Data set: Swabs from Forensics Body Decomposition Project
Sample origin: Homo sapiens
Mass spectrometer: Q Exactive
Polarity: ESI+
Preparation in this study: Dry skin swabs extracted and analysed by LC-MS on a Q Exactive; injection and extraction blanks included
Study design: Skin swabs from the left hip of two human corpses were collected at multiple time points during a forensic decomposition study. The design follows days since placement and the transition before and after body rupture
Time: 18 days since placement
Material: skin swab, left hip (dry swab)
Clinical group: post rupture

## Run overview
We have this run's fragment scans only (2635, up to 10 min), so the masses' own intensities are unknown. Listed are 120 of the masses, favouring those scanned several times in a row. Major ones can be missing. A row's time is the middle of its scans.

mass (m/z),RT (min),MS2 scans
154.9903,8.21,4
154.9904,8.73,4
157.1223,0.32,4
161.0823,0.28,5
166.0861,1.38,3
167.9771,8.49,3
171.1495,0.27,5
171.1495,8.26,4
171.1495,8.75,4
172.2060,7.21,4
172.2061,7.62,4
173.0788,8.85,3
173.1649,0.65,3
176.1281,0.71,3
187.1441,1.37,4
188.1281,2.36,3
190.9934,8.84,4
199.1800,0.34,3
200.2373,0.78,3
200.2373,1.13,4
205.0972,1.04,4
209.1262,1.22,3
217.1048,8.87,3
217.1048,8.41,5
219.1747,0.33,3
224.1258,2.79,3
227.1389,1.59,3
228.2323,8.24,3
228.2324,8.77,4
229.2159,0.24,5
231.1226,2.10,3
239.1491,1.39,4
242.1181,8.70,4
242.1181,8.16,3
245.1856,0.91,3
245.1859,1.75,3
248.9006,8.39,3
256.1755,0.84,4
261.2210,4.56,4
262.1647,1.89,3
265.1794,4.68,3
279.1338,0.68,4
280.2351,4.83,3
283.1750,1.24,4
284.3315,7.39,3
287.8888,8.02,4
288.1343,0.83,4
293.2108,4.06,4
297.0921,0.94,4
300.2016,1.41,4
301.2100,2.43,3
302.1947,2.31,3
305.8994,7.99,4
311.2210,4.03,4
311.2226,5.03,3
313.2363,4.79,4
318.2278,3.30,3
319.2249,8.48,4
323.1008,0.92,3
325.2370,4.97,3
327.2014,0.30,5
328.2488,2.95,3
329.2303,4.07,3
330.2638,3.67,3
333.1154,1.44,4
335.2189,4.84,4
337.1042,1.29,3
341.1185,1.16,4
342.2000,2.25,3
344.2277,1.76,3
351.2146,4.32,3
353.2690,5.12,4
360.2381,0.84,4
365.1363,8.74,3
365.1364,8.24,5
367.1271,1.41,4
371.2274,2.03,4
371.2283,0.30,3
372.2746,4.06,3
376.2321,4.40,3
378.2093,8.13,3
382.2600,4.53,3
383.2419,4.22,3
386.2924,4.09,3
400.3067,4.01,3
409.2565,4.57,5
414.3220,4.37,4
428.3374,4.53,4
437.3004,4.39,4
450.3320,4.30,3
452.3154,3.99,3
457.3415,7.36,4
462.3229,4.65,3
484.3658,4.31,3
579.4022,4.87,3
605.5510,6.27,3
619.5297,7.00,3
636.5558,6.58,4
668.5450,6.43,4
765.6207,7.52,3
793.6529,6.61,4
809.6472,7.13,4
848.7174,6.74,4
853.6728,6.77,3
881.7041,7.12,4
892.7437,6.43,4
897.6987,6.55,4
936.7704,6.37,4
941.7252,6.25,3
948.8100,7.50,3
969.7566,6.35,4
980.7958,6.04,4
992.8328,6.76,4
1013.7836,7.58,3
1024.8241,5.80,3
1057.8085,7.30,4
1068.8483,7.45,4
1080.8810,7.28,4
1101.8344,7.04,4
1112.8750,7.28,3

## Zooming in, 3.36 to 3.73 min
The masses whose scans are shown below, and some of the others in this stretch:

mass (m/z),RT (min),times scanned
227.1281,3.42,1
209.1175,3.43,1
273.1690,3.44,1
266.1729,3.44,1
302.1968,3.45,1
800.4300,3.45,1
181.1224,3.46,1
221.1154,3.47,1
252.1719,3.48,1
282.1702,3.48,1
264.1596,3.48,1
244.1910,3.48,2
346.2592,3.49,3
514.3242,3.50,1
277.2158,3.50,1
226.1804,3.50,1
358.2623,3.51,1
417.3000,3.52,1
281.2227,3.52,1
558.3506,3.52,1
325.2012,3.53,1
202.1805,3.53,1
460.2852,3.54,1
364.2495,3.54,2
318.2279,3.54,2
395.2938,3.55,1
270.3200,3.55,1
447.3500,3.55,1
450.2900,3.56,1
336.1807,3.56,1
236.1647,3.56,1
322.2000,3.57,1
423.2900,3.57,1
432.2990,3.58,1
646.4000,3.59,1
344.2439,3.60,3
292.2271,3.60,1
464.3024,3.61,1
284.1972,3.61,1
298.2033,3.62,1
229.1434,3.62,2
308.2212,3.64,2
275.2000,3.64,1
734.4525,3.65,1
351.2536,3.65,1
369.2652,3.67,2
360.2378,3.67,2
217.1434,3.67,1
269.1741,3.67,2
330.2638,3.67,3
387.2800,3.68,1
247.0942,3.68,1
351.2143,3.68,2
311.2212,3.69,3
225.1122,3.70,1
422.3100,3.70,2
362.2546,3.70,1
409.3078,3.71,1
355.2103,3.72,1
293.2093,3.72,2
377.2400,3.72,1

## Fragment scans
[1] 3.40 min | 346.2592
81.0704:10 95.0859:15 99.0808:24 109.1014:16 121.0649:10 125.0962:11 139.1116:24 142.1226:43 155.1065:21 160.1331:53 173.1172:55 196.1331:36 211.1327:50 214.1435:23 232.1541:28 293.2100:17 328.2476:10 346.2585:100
Fragments: 173.1172 C9H17O3+, 160.1331 C8H18NO2+, 142.1226 C8H16NO+. Ion C18H36NO5+, likely [M+H]+ of C18H35NO5; structure open. (p = 0.87)

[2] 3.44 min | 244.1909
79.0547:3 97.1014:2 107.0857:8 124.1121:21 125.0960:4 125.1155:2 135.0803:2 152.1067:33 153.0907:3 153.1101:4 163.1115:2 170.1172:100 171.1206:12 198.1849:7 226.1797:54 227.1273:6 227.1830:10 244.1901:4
Ion C13H26NO3+, likely [M+H]+ of C13H25NO3; structure open. (p = 0.99). Class: Fatty Acyls.
Possible structures for C13H25NO3 [M+H]+ (probability):
  CC(C)CNC(=O)CCCCCCCC(=O)O (in silico) 15%
  9-(butylamino)-9-oxononanoic acid, CCCCNC(=O)CCCCCCCC(=O)O 12%
  CCC(C)NC(=O)CCCCCCCC(=O)O (in silico) 3%
  other 70%

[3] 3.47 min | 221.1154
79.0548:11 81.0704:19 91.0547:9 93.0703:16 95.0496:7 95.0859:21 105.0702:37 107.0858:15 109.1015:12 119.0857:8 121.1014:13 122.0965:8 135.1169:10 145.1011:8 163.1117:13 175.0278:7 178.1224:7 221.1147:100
By mass alone: 109.1015 C8H13+, 107.0858 C8H11+, 95.0859 C7H11+, 93.0703 C7H9+, 81.0704 C6H9+. No formula scored well. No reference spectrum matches.

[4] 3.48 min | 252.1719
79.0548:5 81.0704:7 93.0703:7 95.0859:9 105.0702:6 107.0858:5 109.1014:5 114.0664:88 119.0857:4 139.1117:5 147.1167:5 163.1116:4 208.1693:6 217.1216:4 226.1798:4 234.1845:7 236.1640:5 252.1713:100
By mass alone: 114.0664 C4H8N3O+, 105.0702 C8H9+, 95.0859 C7H11+, 93.0703 C7H9+, 81.0704 C6H9+. No formula scored well. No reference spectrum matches.

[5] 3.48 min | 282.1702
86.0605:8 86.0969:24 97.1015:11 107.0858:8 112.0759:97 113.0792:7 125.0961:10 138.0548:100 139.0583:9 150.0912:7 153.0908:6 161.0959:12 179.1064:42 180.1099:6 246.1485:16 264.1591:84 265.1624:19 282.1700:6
Ion formula probably C15H24NO4+. The call may need more than this one scan. (p = 0.59)

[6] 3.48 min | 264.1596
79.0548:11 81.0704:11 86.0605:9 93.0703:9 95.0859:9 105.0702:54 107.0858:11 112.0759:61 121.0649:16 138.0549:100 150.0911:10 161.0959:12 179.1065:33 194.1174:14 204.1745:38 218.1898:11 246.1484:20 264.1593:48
Ion formula C15H22NO3+; adduct and structure open. (p = 0.99)

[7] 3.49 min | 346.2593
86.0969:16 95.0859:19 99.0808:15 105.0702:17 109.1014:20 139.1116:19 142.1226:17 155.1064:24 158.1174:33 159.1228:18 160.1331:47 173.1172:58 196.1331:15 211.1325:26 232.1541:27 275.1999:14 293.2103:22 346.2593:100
Ion C18H36NO5+, likely [M+H]+ of C18H35NO5; structure open. (p = 0.85)

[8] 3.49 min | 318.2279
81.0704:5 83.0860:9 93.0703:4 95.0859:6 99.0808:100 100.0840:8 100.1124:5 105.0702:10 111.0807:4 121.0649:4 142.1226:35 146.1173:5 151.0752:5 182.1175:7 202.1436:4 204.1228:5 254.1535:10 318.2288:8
By mass alone: 105.0702 C8H9+, 99.0808 C6H11O+, 95.0859 C7H11+, 83.0860 C6H11+. Ranked ion formulas (unconfirmed): C16H32NO5+, score 0.51. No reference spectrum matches.

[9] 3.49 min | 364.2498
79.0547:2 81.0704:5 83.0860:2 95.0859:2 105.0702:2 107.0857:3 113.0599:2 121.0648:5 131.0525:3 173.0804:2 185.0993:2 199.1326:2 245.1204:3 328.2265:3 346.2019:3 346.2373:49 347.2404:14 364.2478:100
Peaks explained: 346.2373 C21H32NO3+, 121.0648 C8H9O+, 81.0704 C6H9+. Ion formula probably C21H34NO4+. (p = 0.69)

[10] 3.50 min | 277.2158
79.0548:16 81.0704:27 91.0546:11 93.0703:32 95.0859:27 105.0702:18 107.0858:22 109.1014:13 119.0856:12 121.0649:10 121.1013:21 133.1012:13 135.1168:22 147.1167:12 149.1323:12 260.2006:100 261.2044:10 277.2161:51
Ion formula C18H29O2+; adduct and structure open. (p = 1.00)

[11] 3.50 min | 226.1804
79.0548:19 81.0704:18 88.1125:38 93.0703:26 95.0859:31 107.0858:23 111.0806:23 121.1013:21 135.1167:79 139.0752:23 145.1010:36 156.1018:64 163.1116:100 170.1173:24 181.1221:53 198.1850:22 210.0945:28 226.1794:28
Losses from the precursor: CO to 198.1850, C2H7N to 181.1221, C4H8 to 170.1173, C3H9NO2 to 135.1167. Ion formula probably C13H24NO2+. This ion alone may not settle the call. (p = 0.87)

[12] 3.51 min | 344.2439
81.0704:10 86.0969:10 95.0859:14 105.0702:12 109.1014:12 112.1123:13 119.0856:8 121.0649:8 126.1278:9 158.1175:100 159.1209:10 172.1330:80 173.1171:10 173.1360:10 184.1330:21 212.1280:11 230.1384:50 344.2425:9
Ion C18H34NO5+, likely [M+H]+ of C18H33NO5; structure open. This scan alone may not settle the call. (p = 0.70)

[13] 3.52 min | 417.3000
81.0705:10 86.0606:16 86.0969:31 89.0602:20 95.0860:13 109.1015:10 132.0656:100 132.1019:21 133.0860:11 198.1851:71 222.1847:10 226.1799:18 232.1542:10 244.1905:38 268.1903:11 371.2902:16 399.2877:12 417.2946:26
By mass alone: 132.0656 C5H10NO3+, 95.0860 C7H11+, 89.0602 C4H9O2+, 86.0969 C5H12N+, 86.0606 C4H8NO+. Possible markers: 89.0602 (polyethylene glycol unit), 86.0969 (leucine or isoleucine immonium). No formula scored well. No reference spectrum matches.

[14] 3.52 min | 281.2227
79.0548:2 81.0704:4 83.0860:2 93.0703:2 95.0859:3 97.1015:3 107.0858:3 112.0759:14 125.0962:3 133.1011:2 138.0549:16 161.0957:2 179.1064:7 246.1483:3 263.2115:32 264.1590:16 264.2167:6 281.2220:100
Peaks explained: 263.2115 C16H27N2O+, 179.1064 C11H15O2+, 138.0549 C7H8NO2+, 112.0759 C6H10NO+, 95.0859 C7H11+, 81.0704 C6H9+. Ion formula probably C16H29N2O2+. (p = 0.83)

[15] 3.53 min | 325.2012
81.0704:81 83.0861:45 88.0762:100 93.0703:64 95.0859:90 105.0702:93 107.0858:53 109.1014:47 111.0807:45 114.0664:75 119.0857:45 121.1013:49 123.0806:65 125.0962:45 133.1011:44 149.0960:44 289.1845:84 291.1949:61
By mass alone: 114.0664 C4H8N3O+, 105.0702 C8H9+, 95.0859 C7H11+, 88.0762 C4H10NO+, 81.0704 C6H9+. No formula scored well. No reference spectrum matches.

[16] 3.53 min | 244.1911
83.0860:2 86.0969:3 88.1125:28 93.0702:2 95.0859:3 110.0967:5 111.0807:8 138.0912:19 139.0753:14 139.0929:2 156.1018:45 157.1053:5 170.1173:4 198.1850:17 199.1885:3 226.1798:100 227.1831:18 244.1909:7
Fragments: 226.1798 C13H24NO2+, 156.1018 C8H14NO2+. Ion formula C13H26NO3+; adduct and structure open. (p = 0.99)

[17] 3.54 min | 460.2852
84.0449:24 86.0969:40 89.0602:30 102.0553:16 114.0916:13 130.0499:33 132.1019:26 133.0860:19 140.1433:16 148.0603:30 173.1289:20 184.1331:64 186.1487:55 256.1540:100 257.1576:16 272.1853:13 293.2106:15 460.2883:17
By mass alone: 173.1289 C8H17N2O2+, 130.0499 C5H8NO3+, 89.0602 C4H9O2+, 86.0969 C5H12N+, 84.0449 C4H6NO+. Possible markers: 89.0602 (polyethylene glycol unit), 86.0969 (leucine or isoleucine immonium), 84.0449 (glutamate or glutamine fragment). No formula scored well. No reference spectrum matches.

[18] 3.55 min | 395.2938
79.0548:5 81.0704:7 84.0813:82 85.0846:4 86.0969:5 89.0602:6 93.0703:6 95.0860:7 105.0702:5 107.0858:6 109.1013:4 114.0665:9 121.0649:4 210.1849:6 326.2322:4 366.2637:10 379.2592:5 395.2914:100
By mass alone: 114.0665 C4H8N3O+, 95.0860 C7H11+, 89.0602 C4H9O2+, 84.0813 C5H10N+, 81.0704 C6H9+. Possible markers: 84.0813 (lysine or pipecolate immonium). No formula scored well. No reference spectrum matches.

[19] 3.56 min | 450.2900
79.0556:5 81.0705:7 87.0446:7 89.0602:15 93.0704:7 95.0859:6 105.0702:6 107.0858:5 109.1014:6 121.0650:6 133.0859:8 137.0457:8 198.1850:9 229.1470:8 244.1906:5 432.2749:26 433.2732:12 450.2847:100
By mass alone: 109.1014 C8H13+, 93.0704 C7H9+, 89.0602 C4H9O2+, 87.0446 C4H7O2+, 81.0705 C6H9+. Possible markers: 89.0602 (polyethylene glycol unit). No formula scored well. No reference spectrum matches.

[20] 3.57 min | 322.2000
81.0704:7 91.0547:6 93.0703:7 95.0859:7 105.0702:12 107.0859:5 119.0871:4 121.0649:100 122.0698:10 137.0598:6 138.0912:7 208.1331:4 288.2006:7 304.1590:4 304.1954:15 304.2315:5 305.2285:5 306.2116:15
Ion formula C18H28NO4+; adduct and structure open. (p = 0.96)

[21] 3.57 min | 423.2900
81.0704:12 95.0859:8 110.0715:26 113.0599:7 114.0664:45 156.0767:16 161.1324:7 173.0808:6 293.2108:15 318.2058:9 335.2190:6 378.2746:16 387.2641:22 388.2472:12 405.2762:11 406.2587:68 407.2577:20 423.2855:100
By mass alone: 156.0767 C6H10N3O2+, 114.0664 C4H8N3O+, 110.0715 C5H8N3+, 95.0859 C7H11+, 81.0704 C6H9+. Possible markers: 110.0715 (histidine immonium). No formula scored well. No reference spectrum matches.

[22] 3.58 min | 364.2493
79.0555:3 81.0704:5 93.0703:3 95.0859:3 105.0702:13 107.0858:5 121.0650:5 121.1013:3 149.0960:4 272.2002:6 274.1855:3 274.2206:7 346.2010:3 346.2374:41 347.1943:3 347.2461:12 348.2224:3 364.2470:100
Ion formula probably C21H34NO4+. (p = 0.69)

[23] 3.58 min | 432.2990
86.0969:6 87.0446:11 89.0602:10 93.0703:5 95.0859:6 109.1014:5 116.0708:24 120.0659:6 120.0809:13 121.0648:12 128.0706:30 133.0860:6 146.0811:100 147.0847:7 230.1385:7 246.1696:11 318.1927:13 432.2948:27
By mass alone: 146.0811 C6H12NO3+, 128.0706 C6H10NO2+, 121.0648 C8H9O+, 120.0809 C8H10N+, 116.0708 C5H10NO2+. No formula scored well. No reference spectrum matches.

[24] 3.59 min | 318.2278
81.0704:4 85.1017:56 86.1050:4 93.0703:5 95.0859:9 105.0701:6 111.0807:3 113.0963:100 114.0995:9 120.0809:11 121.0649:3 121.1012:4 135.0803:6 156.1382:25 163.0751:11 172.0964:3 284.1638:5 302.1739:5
By mass alone: 113.0963 C7H13O+, 105.0701 C8H9+, 95.0859 C7H11+, 85.1017 C6H13+. Ranked ion formulas (unconfirmed): C16H32NO5+, score 0.58. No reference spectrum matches.

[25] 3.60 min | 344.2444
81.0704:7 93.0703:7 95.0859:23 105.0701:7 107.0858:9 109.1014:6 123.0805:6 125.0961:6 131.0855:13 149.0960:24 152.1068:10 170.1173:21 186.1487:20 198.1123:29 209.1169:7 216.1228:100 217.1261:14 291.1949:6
Ion C18H34NO5+, likely [M+H]+ of C18H33NO5; structure open. (p = 0.81) Class: Carboxylic acids and derivatives.

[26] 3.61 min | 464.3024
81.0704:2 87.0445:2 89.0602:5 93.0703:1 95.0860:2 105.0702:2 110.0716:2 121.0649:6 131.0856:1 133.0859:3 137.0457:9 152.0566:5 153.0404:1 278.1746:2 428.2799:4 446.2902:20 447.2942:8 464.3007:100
By mass alone: 121.0649 C8H9O+, 110.0716 C5H8N3+, 95.0860 C7H11+, 89.0602 C4H9O2+, 87.0445 C4H7O2+. Possible markers: 89.0602 (polyethylene glycol unit). No formula scored well. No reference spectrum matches.

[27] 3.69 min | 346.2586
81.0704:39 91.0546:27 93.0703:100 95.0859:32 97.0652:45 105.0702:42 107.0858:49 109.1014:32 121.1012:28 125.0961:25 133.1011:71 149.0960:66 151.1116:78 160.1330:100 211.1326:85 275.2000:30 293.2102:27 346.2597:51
Ion formula probably C18H36NO5+. This ion alone may not settle the call. (p = 0.88)

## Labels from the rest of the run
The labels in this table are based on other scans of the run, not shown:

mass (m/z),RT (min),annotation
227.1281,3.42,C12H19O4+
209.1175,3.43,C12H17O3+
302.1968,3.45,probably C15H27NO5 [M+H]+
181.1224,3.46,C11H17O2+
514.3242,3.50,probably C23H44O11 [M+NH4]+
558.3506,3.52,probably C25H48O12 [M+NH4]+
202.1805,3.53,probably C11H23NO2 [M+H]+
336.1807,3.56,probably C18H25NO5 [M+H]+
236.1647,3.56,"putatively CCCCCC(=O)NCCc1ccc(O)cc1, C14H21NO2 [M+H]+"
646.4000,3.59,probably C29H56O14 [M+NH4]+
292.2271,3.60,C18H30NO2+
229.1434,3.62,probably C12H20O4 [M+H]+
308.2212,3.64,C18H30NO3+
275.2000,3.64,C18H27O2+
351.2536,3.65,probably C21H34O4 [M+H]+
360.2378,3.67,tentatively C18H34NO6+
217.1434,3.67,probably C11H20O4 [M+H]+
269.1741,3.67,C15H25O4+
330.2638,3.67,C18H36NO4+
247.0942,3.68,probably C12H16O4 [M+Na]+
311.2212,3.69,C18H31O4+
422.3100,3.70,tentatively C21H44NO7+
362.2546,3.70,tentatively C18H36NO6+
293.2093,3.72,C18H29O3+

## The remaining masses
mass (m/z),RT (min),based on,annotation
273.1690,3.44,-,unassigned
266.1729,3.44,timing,probably [M+Na]+ of the molecule that gives 244.1910 (C13H25NO3)
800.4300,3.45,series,"probably a PEG-type polymer or detergent, one of a series 44.026 Da apart in neutral mass"
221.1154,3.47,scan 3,unassigned
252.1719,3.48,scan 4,unassigned
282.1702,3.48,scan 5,tentatively C15H24NO4+
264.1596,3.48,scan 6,C15H22NO3+
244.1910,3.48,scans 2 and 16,probably C13H25NO3 [M+H]+
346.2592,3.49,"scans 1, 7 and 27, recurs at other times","probably C18H35NO5 [M+H]+ (perhaps background, or a peak's tail)"
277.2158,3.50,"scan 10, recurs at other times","C18H29O2+ (perhaps background, or a peak's tail)"
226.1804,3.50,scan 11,tentatively C13H24NO2+
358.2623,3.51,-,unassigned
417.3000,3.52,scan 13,unassigned
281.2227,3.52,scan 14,tentatively C16H29N2O2+
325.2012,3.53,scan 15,unassigned
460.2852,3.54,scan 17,unassigned
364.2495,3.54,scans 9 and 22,tentatively C21H34NO4+
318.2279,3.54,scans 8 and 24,unassigned
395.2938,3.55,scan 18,unassigned
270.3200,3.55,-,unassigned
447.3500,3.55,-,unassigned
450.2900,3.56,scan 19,unassigned
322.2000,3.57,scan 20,C18H28NO4+
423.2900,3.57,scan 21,unassigned
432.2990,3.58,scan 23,unassigned
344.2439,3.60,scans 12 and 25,probably C18H33NO5 [M+H]+
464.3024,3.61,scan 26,unassigned
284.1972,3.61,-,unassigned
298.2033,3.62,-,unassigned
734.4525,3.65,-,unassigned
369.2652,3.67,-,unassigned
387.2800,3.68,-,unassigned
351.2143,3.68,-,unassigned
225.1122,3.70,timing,probably [M+H]+ of the molecule that gives 247.0942 (C12H16O4)
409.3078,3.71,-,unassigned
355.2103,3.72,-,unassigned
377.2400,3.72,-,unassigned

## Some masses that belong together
- At 3.48 min, 2 masses probably come from one molecule, C13H25NO3: 244.1910 [M+H]+ and 266.1729 [M+Na]+.
- At 3.68 min, 2 masses probably come from one molecule, C12H16O4: 247.0942 [M+Na]+ and 225.1122 [M+H]+.